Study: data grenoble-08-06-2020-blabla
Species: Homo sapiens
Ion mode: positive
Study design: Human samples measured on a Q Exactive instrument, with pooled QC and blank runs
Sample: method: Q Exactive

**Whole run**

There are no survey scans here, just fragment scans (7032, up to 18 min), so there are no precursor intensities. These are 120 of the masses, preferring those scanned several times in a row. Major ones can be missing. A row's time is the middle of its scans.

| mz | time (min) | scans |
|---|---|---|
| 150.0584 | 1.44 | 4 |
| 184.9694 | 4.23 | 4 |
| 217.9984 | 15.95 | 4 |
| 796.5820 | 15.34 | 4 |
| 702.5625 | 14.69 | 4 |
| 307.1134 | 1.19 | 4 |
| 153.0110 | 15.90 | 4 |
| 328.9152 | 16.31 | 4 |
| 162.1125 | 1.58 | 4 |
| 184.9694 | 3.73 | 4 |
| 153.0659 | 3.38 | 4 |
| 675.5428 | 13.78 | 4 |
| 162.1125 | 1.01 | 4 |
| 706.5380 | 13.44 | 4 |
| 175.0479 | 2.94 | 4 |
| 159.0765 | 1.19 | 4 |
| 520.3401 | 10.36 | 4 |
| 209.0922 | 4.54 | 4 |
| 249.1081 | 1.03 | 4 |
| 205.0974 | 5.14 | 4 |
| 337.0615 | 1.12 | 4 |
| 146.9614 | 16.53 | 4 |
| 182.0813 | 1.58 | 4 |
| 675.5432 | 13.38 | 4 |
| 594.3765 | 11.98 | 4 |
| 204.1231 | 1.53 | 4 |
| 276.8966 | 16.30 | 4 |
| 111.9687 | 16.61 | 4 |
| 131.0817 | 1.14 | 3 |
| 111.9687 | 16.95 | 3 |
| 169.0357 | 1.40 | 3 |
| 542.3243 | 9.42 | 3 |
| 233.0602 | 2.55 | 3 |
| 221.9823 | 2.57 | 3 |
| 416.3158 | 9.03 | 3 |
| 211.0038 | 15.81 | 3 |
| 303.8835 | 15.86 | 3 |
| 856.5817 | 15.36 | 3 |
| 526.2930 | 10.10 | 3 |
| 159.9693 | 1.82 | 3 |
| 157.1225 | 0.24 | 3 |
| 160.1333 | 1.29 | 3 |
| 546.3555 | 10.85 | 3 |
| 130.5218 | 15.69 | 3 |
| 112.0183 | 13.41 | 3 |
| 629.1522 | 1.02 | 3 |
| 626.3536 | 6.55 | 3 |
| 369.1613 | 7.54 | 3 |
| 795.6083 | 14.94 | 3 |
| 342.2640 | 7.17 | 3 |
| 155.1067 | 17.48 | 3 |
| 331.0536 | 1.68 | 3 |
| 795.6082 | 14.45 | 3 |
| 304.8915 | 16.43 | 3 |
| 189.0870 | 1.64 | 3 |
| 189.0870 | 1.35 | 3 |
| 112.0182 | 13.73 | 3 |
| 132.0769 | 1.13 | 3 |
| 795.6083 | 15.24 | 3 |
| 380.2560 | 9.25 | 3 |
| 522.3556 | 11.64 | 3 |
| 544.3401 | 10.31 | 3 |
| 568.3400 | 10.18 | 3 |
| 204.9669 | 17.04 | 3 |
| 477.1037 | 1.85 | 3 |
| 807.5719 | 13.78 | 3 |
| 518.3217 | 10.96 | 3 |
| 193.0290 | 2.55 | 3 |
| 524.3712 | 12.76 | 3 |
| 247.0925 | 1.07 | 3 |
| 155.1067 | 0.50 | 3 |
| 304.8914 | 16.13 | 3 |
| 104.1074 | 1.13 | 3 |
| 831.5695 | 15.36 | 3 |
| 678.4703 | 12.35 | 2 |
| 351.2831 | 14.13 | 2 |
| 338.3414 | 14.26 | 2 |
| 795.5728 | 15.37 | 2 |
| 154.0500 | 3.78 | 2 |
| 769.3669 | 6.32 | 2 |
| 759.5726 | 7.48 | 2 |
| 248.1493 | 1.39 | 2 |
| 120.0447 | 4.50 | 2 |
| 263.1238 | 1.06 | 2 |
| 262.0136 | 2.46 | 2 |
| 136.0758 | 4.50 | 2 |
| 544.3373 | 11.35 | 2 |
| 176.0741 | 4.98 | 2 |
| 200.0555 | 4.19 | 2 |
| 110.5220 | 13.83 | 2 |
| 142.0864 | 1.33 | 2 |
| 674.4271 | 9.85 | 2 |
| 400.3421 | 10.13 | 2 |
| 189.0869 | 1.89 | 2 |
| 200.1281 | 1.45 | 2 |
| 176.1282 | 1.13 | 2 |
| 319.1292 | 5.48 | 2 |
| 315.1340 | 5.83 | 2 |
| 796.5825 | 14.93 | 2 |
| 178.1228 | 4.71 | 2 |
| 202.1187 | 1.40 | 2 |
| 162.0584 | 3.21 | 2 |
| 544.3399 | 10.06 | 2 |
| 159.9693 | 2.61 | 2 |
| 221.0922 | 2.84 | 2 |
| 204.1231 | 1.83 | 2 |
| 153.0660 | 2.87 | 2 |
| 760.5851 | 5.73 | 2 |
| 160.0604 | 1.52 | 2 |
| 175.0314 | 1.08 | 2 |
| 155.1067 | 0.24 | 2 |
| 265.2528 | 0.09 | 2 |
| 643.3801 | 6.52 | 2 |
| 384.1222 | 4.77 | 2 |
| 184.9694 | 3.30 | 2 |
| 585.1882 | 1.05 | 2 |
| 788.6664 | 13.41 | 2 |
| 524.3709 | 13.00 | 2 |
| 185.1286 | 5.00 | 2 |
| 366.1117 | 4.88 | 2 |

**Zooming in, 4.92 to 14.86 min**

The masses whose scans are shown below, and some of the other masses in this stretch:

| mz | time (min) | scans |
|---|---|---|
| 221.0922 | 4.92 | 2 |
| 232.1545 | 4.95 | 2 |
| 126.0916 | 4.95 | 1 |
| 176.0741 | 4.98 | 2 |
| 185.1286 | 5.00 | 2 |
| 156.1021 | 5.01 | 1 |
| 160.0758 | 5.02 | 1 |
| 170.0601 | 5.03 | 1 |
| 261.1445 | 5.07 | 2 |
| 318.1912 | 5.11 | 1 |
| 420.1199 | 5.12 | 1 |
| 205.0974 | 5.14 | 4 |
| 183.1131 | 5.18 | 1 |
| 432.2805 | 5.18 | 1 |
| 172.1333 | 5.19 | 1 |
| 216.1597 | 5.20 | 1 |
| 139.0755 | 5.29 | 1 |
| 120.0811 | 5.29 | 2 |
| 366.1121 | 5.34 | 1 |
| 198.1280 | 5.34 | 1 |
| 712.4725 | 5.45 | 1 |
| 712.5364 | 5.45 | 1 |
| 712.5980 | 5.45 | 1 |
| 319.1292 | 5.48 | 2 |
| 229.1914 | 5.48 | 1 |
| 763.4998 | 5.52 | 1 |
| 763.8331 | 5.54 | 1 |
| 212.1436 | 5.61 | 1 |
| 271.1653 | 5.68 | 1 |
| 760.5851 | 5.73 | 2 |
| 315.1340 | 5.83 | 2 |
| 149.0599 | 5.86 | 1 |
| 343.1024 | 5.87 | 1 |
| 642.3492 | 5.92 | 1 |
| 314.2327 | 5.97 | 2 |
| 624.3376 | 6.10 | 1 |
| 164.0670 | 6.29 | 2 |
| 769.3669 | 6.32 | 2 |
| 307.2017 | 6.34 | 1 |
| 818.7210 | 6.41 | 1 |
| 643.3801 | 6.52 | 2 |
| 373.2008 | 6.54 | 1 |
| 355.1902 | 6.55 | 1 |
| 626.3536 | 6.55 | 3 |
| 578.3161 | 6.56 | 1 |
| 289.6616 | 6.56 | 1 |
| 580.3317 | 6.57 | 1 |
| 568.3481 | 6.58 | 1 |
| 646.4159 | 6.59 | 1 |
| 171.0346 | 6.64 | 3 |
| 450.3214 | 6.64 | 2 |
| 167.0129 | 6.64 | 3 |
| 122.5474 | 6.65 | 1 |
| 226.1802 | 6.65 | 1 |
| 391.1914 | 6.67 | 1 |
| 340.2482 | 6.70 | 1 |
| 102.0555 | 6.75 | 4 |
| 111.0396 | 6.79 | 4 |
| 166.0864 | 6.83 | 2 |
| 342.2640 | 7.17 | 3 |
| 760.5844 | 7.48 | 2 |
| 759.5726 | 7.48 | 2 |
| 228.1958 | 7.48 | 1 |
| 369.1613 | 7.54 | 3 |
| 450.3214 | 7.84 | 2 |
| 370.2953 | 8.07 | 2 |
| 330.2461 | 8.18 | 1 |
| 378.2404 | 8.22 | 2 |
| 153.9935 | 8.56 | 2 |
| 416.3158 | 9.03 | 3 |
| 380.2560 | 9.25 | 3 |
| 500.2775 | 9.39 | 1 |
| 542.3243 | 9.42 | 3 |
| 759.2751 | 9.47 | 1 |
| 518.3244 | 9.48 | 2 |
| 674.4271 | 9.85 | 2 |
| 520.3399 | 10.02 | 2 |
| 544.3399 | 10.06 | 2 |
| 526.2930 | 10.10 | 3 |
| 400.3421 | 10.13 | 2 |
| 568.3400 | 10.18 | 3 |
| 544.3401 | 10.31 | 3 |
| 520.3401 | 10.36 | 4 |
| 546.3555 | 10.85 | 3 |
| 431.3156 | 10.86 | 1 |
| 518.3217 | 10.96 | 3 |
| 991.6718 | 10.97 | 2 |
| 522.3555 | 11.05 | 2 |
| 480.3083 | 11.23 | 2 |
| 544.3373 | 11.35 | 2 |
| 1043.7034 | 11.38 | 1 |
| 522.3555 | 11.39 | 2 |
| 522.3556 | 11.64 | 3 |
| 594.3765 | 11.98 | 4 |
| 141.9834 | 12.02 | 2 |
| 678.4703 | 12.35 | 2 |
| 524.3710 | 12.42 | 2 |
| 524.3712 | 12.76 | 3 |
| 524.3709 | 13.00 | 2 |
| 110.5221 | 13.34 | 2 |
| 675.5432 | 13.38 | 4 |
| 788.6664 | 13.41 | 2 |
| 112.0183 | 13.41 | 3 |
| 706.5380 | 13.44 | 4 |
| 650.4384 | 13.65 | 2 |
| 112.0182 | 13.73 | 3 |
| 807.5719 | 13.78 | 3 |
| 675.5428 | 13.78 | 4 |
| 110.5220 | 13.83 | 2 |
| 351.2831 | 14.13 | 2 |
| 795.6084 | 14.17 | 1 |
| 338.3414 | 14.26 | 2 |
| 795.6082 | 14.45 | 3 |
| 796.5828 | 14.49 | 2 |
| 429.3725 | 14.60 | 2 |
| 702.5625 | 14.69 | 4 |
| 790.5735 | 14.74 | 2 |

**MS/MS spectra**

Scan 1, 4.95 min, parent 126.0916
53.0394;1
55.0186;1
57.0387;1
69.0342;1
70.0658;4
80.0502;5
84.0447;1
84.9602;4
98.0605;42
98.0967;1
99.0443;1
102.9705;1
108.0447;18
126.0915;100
Ion formula C7H12NO+; adduct and structure open. Possibly formed in the source.
Fragment ions: m/z 70.0658 C4H8N+ (C3H4O lost); m/z 80.0502 C5H6N+ (C2H6O lost); m/z 98.0605 C5H8NO+ (C2H4 lost); m/z 126.0915 precursor

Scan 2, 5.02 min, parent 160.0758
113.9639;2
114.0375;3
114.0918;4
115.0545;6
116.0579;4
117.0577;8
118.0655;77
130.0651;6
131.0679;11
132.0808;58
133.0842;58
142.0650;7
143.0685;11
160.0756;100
Ion C10H10NO+, likely [M+H]+ of C10H9NO; structure open. Class: Indoles and derivatives.
Fragment ions: m/z 115.0545 C9H7+ (CH3NO lost); m/z 117.0577 C8H7N+•; m/z 118.0655 C8H8N+ (C2H2O lost); m/z 130.0651 C9H8N+ (CH2O lost); m/z 132.0808 C9H10N+ (CO lost); m/z 142.0650 C10H8N+ (H2O lost); m/z 160.0756 precursor
Ranked candidates for C10H9NO [M+H]+: 29% Indole-3-acetaldehyde, O=CCc1c[nH]c2ccccc12; 71% other

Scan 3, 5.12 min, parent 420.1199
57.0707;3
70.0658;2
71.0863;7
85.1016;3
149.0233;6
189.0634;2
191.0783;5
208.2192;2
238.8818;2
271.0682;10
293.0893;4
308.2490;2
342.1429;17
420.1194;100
Ion formula C17H23N3NaO6S+; adduct and structure open. Another ion of the same compound would help confirm this.
Fragment ions: m/z 57.0707 C4H9+; m/z 70.0658 C4H8N+; m/z 71.0863 C5H11+; m/z 85.1016 C6H13+; m/z 149.0233 C8H5O3+; m/z 189.0634 C8H10N2NaO2+; m/z 342.1429 C16H21N3NaO4+ (CH2O2S lost); m/z 420.1194 precursor

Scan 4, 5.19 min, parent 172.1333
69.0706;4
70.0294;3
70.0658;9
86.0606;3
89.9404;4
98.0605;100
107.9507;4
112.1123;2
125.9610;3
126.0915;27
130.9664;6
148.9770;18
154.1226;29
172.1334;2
Ion formula C9H18NO2+; adduct and structure open.
Fragment ions: m/z 69.0706 C5H9+; m/z 70.0658 C4H8N+; m/z 98.0605 C5H8NO+ (C4H10O lost); m/z 126.0915 C7H12NO+ (C2H6O lost); m/z 154.1226 C9H16NO+ (H2O lost); m/z 172.1334 precursor

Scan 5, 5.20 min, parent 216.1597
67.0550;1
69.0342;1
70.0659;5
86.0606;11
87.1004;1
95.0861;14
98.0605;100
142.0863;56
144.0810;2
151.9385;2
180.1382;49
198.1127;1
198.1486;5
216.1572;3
Ion C11H22NO3+, likely [M+H]+ of C11H21NO3; structure open.
Fragment ions: m/z 70.0659 C4H8N+; m/z 86.0606 C4H8NO+; m/z 95.0861 C7H11+; m/z 98.0605 C5H8NO+; m/z 142.0863 C7H12NO2+ (C4H10O lost); m/z 180.1382 C11H18NO+ (2 H2O lost); m/z 198.1486 C11H20NO2+ (H2O lost)

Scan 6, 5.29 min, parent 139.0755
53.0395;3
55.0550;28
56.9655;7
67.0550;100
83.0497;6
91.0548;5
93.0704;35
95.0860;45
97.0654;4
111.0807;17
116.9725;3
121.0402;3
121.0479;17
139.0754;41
Ion formula C8H11O2+; adduct and structure open.
Fragment ions: m/z 55.0550 C4H7+ (C4H4O2 lost); m/z 67.0550 C5H7+ (C3H4O2 lost); m/z 83.0497 C5H7O+ (C3H4O lost); m/z 91.0548 C7H7+ (CH4O2 lost); m/z 93.0704 C7H9+ (CH2O2 lost); m/z 95.0860 C7H11+ (CO2 lost); m/z 111.0807 C7H11O+ (CO lost); m/z 139.0754 precursor

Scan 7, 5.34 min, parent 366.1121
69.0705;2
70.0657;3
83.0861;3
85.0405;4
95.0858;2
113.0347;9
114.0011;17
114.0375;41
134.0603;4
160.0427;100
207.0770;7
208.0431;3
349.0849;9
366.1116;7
Ion C16H20N3O5S+, likely [M+H]+ of C16H19N3O5S; structure open. Class: Peptidomimetics.
Fragment ions: m/z 113.0347 C4H5N2O2+; m/z 114.0011 C4H4NOS+; m/z 114.0375 C5H8NS+; m/z 160.0427 C6H10NO2S+; m/z 207.0770 C10H11N2O3+; m/z 366.1116 precursor
Ranked candidates for C16H19N3O5S [M+H]+: 18% amoxicillin diketopiperazine, CC1(C)SC(C2NC(=O)C(c3ccc(O)cc3)NC2=O)NC1C(=O)O; 82% other

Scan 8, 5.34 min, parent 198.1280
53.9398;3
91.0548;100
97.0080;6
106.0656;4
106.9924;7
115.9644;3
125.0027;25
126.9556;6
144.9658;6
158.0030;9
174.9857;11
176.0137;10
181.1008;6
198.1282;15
Best ion formula, uncertain: C14H16N+. Another ion of the same compound would help confirm this.
Fragment ions: m/z 91.0548 C7H7+; m/z 198.1282 precursor

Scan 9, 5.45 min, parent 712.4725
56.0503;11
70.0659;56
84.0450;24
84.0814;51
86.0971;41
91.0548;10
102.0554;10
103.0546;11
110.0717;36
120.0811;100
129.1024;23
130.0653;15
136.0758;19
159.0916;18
Small ions: 136.0758 C8H10NO+, 130.0653 C9H8N+, 129.1024 C6H13N2O+, 120.0811 C8H10N+, 110.0717 C5H8N3+, 103.0546 C8H7+, 102.0554 C4H8NO2+, 91.0548 C7H7+, 86.0971 C5H12N+, 84.0814 C5H10N+, 84.0450 C4H6NO+, 70.0659 C4H8N+.

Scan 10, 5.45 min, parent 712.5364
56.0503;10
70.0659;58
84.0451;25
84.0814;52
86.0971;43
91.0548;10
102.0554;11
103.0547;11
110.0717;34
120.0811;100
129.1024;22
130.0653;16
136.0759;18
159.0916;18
Best ion formula, uncertain: C41H70N5O5+.
Fragment ions: m/z 56.0503 C3H6N+; m/z 70.0659 C4H8N+; m/z 84.0451 C4H6NO+; m/z 84.0814 C5H10N+; m/z 86.0971 C5H12N+; m/z 91.0548 C7H7+; m/z 102.0554 C4H8NO2+; m/z 103.0547 C8H7+; m/z 110.0717 C5H8N3+; m/z 120.0811 C8H10N+; m/z 129.1024 C6H13N2O+; m/z 130.0653 C9H8N+; m/z 136.0759 C8H10NO+; m/z 159.0916 C10H11N2+

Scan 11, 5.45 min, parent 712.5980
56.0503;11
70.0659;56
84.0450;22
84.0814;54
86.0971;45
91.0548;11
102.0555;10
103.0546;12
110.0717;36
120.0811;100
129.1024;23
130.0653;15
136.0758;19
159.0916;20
Small ions: 136.0758 C8H10NO+, 130.0653 C9H8N+, 129.1024 C6H13N2O+, 120.0811 C8H10N+, 110.0717 C5H8N3+, 103.0546 C8H7+, 102.0555 C4H8NO2+, 91.0548 C7H7+, 86.0971 C5H12N+, 84.0814 C5H10N+, 84.0450 C4H6NO+, 70.0659 C4H8N+.

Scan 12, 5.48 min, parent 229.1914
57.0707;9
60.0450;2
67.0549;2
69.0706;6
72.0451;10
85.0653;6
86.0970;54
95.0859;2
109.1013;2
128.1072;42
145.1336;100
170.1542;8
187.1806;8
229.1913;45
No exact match. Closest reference: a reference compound, CCC(=O)NCCCCCNC(C)=O ([M+H]+ 201.1598), shifted by +28.0313 (+C2H4). That gives C12H24N2O2 ([M+H]+). The formula is firmer than the structure.
Fragment ions: m/z 60.0450 C2H6NO+; m/z 69.0706 C5H9+; m/z 72.0451 C3H6NO+; m/z 85.0653 C5H9O+; m/z 86.0970 C5H12N+; m/z 128.1072 C7H14NO+; m/z 145.1336 C7H17N2O+ (C5H8O lost); m/z 170.1542 C10H20NO+ (C2H5NO lost); m/z 187.1806 C10H23N2O+ (C2H2O lost); m/z 229.1913 precursor

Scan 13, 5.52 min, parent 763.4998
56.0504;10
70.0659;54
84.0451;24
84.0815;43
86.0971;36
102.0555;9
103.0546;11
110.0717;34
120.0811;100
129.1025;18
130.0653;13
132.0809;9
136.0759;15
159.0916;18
Small ions: 136.0759 C8H10NO+, 132.0809 C9H10N+, 130.0653 C9H8N+, 129.1025 C6H13N2O+, 120.0811 C8H10N+, 110.0717 C5H8N3+, 103.0546 C8H7+, 102.0555 C4H8NO2+, 86.0971 C5H12N+, 84.0815 C5H10N+, 84.0451 C4H6NO+, 70.0659 C4H8N+.

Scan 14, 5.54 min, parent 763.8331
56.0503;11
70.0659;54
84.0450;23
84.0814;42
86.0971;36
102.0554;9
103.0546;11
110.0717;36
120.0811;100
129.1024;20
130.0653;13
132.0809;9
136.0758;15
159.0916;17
Small ions: 136.0758 C8H10NO+, 132.0809 C9H10N+, 130.0653 C9H8N+, 129.1024 C6H13N2O+, 120.0811 C8H10N+, 110.0717 C5H8N3+, 103.0546 C8H7+, 102.0554 C4H8NO2+, 86.0971 C5H12N+, 84.0814 C5H10N+, 84.0450 C4H6NO+, 70.0659 C4H8N+.

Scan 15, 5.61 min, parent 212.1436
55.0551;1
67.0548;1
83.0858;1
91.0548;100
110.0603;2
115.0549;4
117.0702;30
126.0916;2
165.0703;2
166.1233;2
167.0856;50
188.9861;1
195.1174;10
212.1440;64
Ion formula C15H18N+; adduct and structure open. Class: Benzene and substituted derivatives.
Fragment ions: m/z 91.0548 C7H7+; m/z 117.0702 C9H9+ (C6H9N lost); m/z 167.0856 C13H11+ (C2H7N lost); m/z 195.1174 C15H15+ (NH3 lost); m/z 212.1440 precursor

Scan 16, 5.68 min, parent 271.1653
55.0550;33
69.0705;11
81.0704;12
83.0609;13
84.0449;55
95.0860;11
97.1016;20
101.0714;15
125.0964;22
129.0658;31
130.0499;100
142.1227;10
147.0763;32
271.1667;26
[M+H]+ of FA 8:1 amide of glutamine, C13H22N2O4; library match, given at the level the spectrum supports. Double-bond position and branching are not determined. (N-acyl amide).
Fragment ions: m/z 55.0550 C4H7+; m/z 69.0705 C5H9+; m/z 81.0704 C6H9+; m/z 83.0609 C4H7N2+; m/z 84.0449 C4H6NO+; m/z 97.1016 C7H13+; m/z 101.0714 C4H9N2O+; m/z 125.0964 C8H13O+; m/z 129.0658 C5H9N2O2+; m/z 130.0499 C5H8NO3+; m/z 142.1227 C8H16NO+; m/z 147.0763 C5H11N2O3+; m/z 271.1667 precursor

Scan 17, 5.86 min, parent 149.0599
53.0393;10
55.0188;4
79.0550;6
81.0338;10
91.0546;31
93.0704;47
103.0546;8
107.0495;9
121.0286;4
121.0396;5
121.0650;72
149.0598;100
Ion formula C9H9O2+; adduct and structure open.
Fragment ions: m/z 53.0393 C4H5+ (C5H4O2 lost); m/z 55.0188 C3H3O+ (C6H6O lost); m/z 79.0550 C6H7+ (C3H2O2 lost); m/z 81.0338 C5H5O+ (C4H4O lost); m/z 91.0546 C7H7+ (C2H2O2 lost); m/z 93.0704 C7H9+ (C2O2 lost); m/z 103.0546 C8H7+ (CH2O2 lost); m/z 107.0495 C7H7O+ (C2H2O lost); m/z 121.0286 C7H5O2+ (C2H4 lost); m/z 121.0650 C8H9O+ (CO lost); m/z 149.0598 precursor

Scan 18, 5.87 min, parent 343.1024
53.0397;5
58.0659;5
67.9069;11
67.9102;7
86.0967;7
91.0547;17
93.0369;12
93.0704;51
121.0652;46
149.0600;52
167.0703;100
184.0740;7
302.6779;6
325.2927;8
Ion formula C15H19O9+; adduct and structure open.
Fragment ions: m/z 53.0397 C4H5+; m/z 91.0547 C7H7+; m/z 93.0704 C7H9+; m/z 121.0652 C8H9O+; m/z 149.0600 C9H9O2+; m/z 167.0703 C9H11O3+

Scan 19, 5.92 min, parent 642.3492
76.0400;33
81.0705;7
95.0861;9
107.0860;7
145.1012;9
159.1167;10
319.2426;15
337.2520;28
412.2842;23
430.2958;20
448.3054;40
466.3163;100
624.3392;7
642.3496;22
Ion C32H52NO12+, likely [M+H]+ of C32H51NO12; structure open. Class: Steroids and steroid derivatives.
Fragment ions: m/z 76.0400 C2H6NO2+; m/z 81.0705 C6H9+; m/z 95.0861 C7H11+; m/z 107.0860 C8H11+; m/z 145.1012 C11H13+; m/z 159.1167 C12H15+; m/z 319.2426 C24H31+; m/z 412.2842 C23H40O6+•; m/z 430.2958 C26H40NO4+; m/z 624.3392 C32H50NO11+ (H2O lost); m/z 642.3496 precursor
Ranked candidates for C32H51NO12 [M+H]+: 7% CC(CCC(=O)NCC(=O)O)C1CCC2C3C(O)CC4CC(OC5OC(C(=O)O)C(O)C(O)C5O)CCC4(C)C3CC(O)C12C; 6% CC(CCC(=O)NCC(=O)O)C1CCC2C3CCC4CC(OC5OC(C(=O)O)C(O)C(O)C5O)CC(O)C4(C)C3CC(O)C12C; 4% CC(CCC(=O)NCC(=O)O)C1CCC2C3C(OC4OC(C(=O)O)C(O)C(O)C4O)C(O)C4CC(O)CCC4(C)C3CCC12C (in silico); 4% CC(CCC(=O)NCC(=O)O)C1CCC2C3C(O)C(OC4OC(C(=O)O)C(O)C(O)C4O)C4CC(O)CCC4(C)C3CCC12C (in silico); 79% other

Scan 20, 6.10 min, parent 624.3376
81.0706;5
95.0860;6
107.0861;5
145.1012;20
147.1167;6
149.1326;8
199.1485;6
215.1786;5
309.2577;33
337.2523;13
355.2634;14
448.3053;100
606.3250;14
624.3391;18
Ion formula C32H50NO11+; adduct and structure open. Class: Steroids and steroid derivatives.
Fragment ions: m/z 81.0706 C6H9+; m/z 95.0860 C7H11+; m/z 107.0861 C8H11+; m/z 145.1012 C11H13+; m/z 147.1167 C11H15+; m/z 149.1326 C11H17+; m/z 199.1485 C15H19+; m/z 355.2634 C24H35O2+; m/z 624.3391 precursor

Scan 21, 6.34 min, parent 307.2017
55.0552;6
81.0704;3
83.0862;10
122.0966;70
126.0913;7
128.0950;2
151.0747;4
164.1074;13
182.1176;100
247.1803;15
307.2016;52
Best ion formula, uncertain: C17H27N2O3+.
Fragment ions: m/z 55.0552 C4H7+; m/z 83.0862 C6H11+; m/z 122.0966 C8H12N+; m/z 126.0913 C7H12NO+; m/z 164.1074 C10H14NO+; m/z 182.1176 C10H16NO2+; m/z 307.2016 precursor

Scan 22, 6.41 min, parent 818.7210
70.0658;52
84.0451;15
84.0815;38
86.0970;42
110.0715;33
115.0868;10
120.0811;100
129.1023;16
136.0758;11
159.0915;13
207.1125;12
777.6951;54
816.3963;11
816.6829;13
Ion formula C49H97NNaO6+; adduct and structure open. Another ion of the same compound would help confirm this.
Fragment ions: m/z 70.0658 C4H8N+; m/z 84.0451 C4H6NO+; m/z 84.0815 C5H10N+; m/z 86.0970 C5H12N+; m/z 120.0811 C8H10N+; m/z 136.0758 C8H10NO+; m/z 777.6951 C47H94NaO6+ (C2H3N lost)

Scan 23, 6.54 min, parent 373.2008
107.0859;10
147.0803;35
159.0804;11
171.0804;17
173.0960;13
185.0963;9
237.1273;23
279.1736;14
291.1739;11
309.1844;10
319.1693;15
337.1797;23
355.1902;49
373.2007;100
Ion C22H29O5+, likely [M+H]+ of C22H28O5; structure open. Class: Steroids and steroid derivatives.
Fragment ions: m/z 107.0859 C8H11+; m/z 147.0803 C10H11O+; m/z 159.0804 C11H11O+; m/z 171.0804 C12H11O+; m/z 173.0960 C12H13O+; m/z 185.0963 C13H13O+; m/z 237.1273 C17H17O+; m/z 373.2007 precursor
Ranked candidates for C22H28O5 [M+H]+: 37% meprednisone, CC1CC2C3CCC4=CC(=O)C=CC4(C)C3C(=O)CC2(C)C1(O)C(=O)CO; 7% CC1CC2C3CCC4=CC(=O)C=CC4(C)C3C(O)CC23COC13C(=O)CO; 56% other

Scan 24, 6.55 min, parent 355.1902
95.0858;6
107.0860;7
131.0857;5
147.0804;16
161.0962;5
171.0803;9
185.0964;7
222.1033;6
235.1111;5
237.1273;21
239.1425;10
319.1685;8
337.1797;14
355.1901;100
Appears at about the same time as scan 23, and the two masses fit one molecule, C22H28O5, as [M+H]+ there and [M+H-H2O]+ here. That would make the ion C22H27O4+.
Fragment ions: m/z 95.0858 C7H11+; m/z 107.0860 C8H11+; m/z 131.0857 C10H11+; m/z 147.0804 C10H11O+; m/z 161.0962 C11H13O+; m/z 171.0803 C12H11O+; m/z 185.0964 C13H13O+; m/z 237.1273 C17H17O+; m/z 355.1901 precursor
Ranked candidates for C22H28O5 [M+H-H2O]+: 11% meprednisone, CC1CC2C3CCC4=CC(=O)C=CC4(C)C3C(=O)CC2(C)C1(O)C(=O)CO; 5% Prednylidene, C=C1CC2C3CCC4=CC(=O)C=CC4(C)C3C(O)CC2(C)C1(O)C(=O)CO; 84% other

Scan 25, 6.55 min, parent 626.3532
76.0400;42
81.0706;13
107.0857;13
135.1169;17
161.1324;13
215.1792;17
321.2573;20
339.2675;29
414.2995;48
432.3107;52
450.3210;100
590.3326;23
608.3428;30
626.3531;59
[M+H]+ of C32H51NO11; a weak lead is Glycochenodeoxycholic acid 3-glucuronide, CC(CCC(=O)NCC(=O)O)C1CCC2C3C(O)CC4CC(OC5OC(C(=O)O)C(O)C(O)C5O)CCC4(C)C3CCC12C or something close to it. Class: Steroids and steroid derivatives.
Fragment ions: m/z 76.0400 C2H6NO2+; m/z 81.0706 C6H9+; m/z 107.0857 C8H11+; m/z 135.1169 C10H15+; m/z 161.1324 C12H17+; m/z 590.3326 C32H48NO9+ (2 H2O lost); m/z 626.3531 precursor
Ranked candidates for C32H51NO11 [M+H]+: 30% Glycochenodeoxycholic acid 3-glucuronide, CC(CCC(=O)NCC(=O)O)C1CCC2C3C(O)CC4CC(OC5OC(C(=O)O)C(O)C(O)C5O)CCC4(C)C3CCC12C; 4% CC(CCC(=O)NCC(=O)O)C1CCC2C3CCC4CC(OC5OC(C(=O)O)C(O)C(O)C5O)CCC4(C)C3CC(O)C12C (in silico); 66% other

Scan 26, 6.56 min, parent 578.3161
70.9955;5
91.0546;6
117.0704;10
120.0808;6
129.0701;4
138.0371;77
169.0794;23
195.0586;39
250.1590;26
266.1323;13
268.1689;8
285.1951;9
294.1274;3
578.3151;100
Small ions: 120.0808 C8H10N+, 117.0704 C9H9+, 91.0546 C7H7+.

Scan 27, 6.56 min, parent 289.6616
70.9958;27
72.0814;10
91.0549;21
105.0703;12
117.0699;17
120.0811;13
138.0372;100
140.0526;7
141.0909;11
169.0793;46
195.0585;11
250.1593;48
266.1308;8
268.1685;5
Small ions: 72.0814 C4H10N+.

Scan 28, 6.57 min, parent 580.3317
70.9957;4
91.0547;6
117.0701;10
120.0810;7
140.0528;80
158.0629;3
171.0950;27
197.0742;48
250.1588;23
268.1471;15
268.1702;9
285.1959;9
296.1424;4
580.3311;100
Ion formula C32H46N5O3S+; adduct and structure open. Class: Carboxylic acids and derivatives.
Fragment ions: m/z 70.9957 C3H3S+; m/z 91.0547 C7H7+; m/z 117.0701 C9H9+; m/z 120.0810 C8H10N+; m/z 140.0528 C7H10NS+; m/z 171.0950 C8H15N2S+; m/z 197.0742 C9H13N2OS+; m/z 250.1588 C10H24N3O2S+; m/z 268.1471 C18H20O2+•; m/z 285.1959 C16H23N5+•; m/z 580.3311 precursor

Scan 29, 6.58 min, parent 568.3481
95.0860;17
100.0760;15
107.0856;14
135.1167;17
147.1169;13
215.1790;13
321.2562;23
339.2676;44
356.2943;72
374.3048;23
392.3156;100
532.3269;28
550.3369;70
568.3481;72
Ion C30H50NO9+, likely [M+H]+ of C30H49NO9; structure open. Class: Steroids and steroid derivatives.
Fragment ions: m/z 95.0860 C7H11+; m/z 100.0760 C5H10NO+; m/z 107.0856 C8H11+; m/z 135.1167 C10H15+; m/z 147.1169 C11H15+; m/z 568.3481 precursor

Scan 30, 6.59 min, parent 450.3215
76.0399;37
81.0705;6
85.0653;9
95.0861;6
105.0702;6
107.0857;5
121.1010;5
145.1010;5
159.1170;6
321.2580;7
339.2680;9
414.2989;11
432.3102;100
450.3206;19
Ion formula C26H44NO5+; adduct and structure open. Possibly formed in the source.

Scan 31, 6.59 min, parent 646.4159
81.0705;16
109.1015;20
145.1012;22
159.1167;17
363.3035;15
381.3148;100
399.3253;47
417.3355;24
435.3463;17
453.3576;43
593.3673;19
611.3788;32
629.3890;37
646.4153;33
Ion C33H60NO11+, likely [M+NH4]+ of C33H56O11; structure open.

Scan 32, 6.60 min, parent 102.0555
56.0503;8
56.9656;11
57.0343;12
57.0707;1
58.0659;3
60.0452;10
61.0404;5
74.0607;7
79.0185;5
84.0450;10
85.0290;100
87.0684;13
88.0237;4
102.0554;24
Ion C4H8NO2+, likely [M+H]+ of C4H7NO2; structure open.
Fragment ions: m/z 56.0503 C3H6N+ (CH2O2 lost); m/z 57.0343 C3H5O+ (CH3NO lost); m/z 60.0452 C2H6NO+ (C2H2O lost); m/z 74.0607 C3H8NO+ (CO lost); m/z 84.0450 C4H6NO+ (H2O lost); m/z 85.0290 C4H5O2+ (NH3 lost); m/z 102.0554 precursor
Ranked candidates for C4H7NO2 [M+H]+: 27% Acetoacetamide, CC(=O)CC(N)=O; 73% other

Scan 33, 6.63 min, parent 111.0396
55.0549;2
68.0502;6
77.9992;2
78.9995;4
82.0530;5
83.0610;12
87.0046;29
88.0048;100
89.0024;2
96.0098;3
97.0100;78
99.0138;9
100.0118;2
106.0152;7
Not annotated.

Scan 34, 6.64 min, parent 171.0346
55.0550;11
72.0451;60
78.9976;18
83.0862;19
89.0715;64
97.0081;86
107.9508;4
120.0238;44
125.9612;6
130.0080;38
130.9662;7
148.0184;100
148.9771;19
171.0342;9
Unassigned.

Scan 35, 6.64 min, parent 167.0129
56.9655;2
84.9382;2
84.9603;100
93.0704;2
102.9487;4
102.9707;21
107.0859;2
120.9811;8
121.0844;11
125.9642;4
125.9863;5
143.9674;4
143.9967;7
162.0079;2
Reads as inorganic or metal-containing ion.

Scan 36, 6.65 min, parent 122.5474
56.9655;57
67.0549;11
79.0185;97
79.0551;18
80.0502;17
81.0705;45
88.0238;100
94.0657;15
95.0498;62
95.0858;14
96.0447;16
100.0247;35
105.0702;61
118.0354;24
No annotation.

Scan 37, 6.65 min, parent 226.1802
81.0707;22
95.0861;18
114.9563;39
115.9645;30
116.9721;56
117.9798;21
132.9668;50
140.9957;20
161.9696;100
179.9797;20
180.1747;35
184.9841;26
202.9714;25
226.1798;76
Ion formula C13H24NO2+; adduct and structure open. A better scan would help confirm this. Some main peaks are unassigned, so the spectrum may be mixed.

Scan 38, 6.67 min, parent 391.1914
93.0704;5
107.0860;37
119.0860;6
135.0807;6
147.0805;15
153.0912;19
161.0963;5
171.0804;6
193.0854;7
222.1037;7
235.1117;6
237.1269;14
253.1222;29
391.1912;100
Best ion formula, uncertain: C22H28FO5+. Class: Steroids and steroid derivatives.
Fragment ions: m/z 107.0860 C8H11+; m/z 119.0860 C9H11+; m/z 135.0807 C9H11O+; m/z 147.0805 C10H11O+; m/z 153.0912 C9H13O2+; m/z 161.0963 C11H13O+; m/z 171.0804 C12H11O+; m/z 391.1912 precursor
Ranked candidates for C22H27FO5 [M+H]+: 49% CC1CC2C3CC=C4CC(=O)C=CC4(C)C3(F)C(=O)CC2(C)C1(O)C(=O)CO; 51% other

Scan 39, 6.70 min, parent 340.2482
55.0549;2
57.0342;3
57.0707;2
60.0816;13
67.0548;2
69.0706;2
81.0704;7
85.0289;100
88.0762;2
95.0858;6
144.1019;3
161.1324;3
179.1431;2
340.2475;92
Probably CAR 12:2, C19H33NO4, as [M+H]+.
Fragment ions: m/z 60.0816 C3H10N+; m/z 81.0704 C6H9+; m/z 85.0289 C4H5O2+; m/z 95.0858 C7H11+; m/z 340.2475 precursor

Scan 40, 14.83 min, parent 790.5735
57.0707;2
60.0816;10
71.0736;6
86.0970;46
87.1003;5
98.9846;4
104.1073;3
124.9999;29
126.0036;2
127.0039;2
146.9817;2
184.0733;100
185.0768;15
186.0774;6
Lipid: PC O-38:7 (C46H80NO7P, [M+H]+).
Fragment ions: m/z 60.0816 C3H10N+; m/z 86.0970 C5H12N+; m/z 98.9846 H4O4P+; m/z 124.9999 C2H6O4P+; m/z 184.0733 C5H15NO4P+

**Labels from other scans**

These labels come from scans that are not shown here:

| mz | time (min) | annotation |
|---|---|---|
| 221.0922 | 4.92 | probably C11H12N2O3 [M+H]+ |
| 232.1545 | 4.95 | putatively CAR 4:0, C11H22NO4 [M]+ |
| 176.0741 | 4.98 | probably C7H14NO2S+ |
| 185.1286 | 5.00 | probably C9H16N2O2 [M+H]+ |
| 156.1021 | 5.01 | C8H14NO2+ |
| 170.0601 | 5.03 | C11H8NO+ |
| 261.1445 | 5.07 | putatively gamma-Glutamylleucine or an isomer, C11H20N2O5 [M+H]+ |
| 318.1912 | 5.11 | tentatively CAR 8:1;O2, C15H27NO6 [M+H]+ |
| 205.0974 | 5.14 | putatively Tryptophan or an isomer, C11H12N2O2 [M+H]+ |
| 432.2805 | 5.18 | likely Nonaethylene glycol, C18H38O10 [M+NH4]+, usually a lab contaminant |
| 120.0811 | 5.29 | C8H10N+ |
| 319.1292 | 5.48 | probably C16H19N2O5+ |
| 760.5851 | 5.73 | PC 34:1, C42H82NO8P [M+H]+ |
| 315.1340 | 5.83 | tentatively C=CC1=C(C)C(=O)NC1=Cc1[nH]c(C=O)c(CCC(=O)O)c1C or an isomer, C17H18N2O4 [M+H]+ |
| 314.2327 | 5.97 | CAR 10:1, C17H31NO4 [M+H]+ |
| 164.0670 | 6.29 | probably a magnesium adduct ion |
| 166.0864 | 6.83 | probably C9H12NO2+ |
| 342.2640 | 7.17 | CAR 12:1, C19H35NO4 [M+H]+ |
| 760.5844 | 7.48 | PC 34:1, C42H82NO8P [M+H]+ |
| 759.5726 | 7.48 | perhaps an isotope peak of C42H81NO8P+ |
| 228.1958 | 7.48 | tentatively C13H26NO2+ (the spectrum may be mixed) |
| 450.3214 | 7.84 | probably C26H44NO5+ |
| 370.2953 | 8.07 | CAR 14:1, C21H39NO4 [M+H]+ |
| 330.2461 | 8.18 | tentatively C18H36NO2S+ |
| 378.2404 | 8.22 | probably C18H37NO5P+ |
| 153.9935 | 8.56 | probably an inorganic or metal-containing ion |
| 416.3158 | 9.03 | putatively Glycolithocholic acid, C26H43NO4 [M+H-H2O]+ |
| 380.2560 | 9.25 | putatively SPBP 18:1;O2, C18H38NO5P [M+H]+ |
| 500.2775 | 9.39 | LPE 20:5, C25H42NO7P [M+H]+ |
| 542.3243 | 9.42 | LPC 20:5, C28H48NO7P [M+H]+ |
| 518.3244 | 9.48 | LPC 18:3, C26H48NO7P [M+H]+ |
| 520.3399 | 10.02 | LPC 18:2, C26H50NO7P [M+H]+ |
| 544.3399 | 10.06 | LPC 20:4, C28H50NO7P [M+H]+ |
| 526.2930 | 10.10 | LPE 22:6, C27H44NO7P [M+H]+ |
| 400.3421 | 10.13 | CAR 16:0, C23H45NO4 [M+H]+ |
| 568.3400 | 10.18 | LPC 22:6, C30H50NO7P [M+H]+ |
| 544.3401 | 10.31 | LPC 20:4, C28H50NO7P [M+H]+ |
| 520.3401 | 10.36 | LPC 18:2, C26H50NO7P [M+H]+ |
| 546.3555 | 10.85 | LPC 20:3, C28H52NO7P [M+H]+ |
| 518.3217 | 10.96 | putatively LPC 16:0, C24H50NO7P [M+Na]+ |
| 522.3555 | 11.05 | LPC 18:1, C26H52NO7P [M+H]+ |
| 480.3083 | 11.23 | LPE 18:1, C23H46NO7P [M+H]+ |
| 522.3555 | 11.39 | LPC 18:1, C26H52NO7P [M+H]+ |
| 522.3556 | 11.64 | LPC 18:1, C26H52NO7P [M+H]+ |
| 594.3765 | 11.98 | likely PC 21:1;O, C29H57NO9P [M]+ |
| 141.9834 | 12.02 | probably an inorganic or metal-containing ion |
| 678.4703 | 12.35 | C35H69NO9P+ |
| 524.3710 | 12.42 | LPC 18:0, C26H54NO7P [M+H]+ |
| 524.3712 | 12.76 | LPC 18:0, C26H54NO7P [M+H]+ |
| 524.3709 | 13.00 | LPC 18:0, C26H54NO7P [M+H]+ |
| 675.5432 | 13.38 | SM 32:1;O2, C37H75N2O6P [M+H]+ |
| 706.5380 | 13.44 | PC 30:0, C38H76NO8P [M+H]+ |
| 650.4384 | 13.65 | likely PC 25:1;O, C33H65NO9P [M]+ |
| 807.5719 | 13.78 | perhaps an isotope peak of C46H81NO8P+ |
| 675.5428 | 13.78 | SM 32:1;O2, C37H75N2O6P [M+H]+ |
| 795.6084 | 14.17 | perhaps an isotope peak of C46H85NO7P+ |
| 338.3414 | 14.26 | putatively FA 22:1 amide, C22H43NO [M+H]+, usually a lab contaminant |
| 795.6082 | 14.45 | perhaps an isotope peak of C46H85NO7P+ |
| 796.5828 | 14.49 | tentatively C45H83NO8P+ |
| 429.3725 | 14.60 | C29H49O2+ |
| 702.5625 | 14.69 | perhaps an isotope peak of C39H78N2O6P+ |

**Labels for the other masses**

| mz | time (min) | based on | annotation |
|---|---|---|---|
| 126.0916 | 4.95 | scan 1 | C7H12NO+ |
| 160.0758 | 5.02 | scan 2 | probably C10H9NO [M+H]+ |
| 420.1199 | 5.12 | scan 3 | probably C17H23N3NaO6S+ |
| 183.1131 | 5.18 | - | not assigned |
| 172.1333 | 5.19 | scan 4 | C9H18NO2+ |
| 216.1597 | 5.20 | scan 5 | probably C11H21NO3 [M+H]+ |
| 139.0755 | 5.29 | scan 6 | C8H11O2+ |
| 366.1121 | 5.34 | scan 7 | probably C16H19N3O5S [M+H]+ |
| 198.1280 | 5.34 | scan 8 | tentatively C14H16N+ |
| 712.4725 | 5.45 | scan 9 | not assigned |
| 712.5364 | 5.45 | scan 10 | tentatively C41H70N5O5+ |
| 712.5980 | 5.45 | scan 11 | not assigned |
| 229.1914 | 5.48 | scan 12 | probably C12H24N2O2 [M+H]+ |
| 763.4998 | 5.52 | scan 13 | not assigned |
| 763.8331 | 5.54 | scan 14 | not assigned |
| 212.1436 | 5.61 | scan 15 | C15H18N+ |
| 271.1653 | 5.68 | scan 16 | putatively FA 8:1 amide of glutamine, C13H22N2O4 [M+H]+ |
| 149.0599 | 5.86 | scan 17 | C9H9O2+ |
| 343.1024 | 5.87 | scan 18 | C15H19O9+ |
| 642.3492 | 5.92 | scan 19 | probably C32H51NO12 [M+H]+ |
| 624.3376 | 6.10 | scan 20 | C32H50NO11+ |
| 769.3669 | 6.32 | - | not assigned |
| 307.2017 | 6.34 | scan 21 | tentatively C17H27N2O3+ |
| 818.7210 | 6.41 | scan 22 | probably C49H97NNaO6+ |
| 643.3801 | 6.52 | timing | probably [M+NH4]+ of the molecule that gives 626.3536 (tentatively Glycochenodeoxycholic acid 3-glucuronide or an isomer) |
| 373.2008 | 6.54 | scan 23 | probably C22H28O5 [M+H]+ |
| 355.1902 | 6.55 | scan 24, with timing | probably [M+H-H2O]+ of the molecule that gives 373.2008 (C22H28O5) |
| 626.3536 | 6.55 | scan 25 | tentatively Glycochenodeoxycholic acid 3-glucuronide or an isomer, C32H51NO11 [M+H]+ |
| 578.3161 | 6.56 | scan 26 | not assigned |
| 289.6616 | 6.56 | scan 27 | not assigned |
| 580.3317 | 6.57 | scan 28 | C32H46N5O3S+ |
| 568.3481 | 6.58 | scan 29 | probably C30H49NO9 [M+H]+ |
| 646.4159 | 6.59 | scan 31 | probably C33H56O11 [M+NH4]+ |
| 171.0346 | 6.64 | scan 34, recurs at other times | not assigned (perhaps background, or a peak's tail) |
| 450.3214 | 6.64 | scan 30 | probably C26H44NO5+ |
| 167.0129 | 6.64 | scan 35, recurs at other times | probably an inorganic or metal-containing ion (perhaps background, or a peak's tail) |
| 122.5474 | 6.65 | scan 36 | not assigned |
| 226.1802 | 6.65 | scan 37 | probably C13H24NO2+ (the spectrum may be mixed) |
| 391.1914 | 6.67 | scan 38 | tentatively C22H28FO5+ |
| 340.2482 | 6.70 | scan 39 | likely CAR 12:2, C19H33NO4 [M+H]+ |
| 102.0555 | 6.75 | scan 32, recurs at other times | probably C4H7NO2 [M+H]+ (perhaps background, or a peak's tail) |
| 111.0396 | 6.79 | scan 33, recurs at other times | not assigned (perhaps background, or a peak's tail) |
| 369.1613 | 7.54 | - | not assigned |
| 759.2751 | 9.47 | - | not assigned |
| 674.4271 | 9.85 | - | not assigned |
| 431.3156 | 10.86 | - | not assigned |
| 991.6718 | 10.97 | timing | probably [2M+H]+ of the molecule that gives 518.3217 (putatively LPC 16:0) |
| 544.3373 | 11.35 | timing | probably [M+Na]+ of the molecule that gives 522.3555 (LPC 18:1) |
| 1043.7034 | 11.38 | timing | probably [2M+H]+ of the molecule that gives 522.3555 (LPC 18:1) |
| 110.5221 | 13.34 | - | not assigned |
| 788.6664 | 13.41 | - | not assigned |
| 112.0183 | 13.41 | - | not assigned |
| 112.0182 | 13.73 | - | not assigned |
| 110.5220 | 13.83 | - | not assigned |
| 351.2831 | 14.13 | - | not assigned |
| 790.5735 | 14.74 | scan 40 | PC O-38:7, C46H80NO7P [M+H]+ |

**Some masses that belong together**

- At 6.54 min, 2 masses probably come from one molecule, C22H28O5: 373.2008 [M+H]+ and 355.1902 [M+H-H2O]+.
- At 6.55 min, 2 masses probably come from one molecule, tentatively Glycochenodeoxycholic acid 3-glucuronide or an isomer (C32H51NO11): 626.3536 [M+H]+ and 643.3801 [M+NH4]+.
- At 10.96 min, 2 masses probably come from one molecule, putatively LPC 16:0 (C24H50NO7P): 518.3217 [M+Na]+ and 991.6718 [2M+H]+.
- At 11.39 min, 3 masses probably come from one molecule, LPC 18:1 (C26H52NO7P): 522.3555 [M+H]+, 544.3373 [M+Na]+ and 1043.7034 [2M+H]+.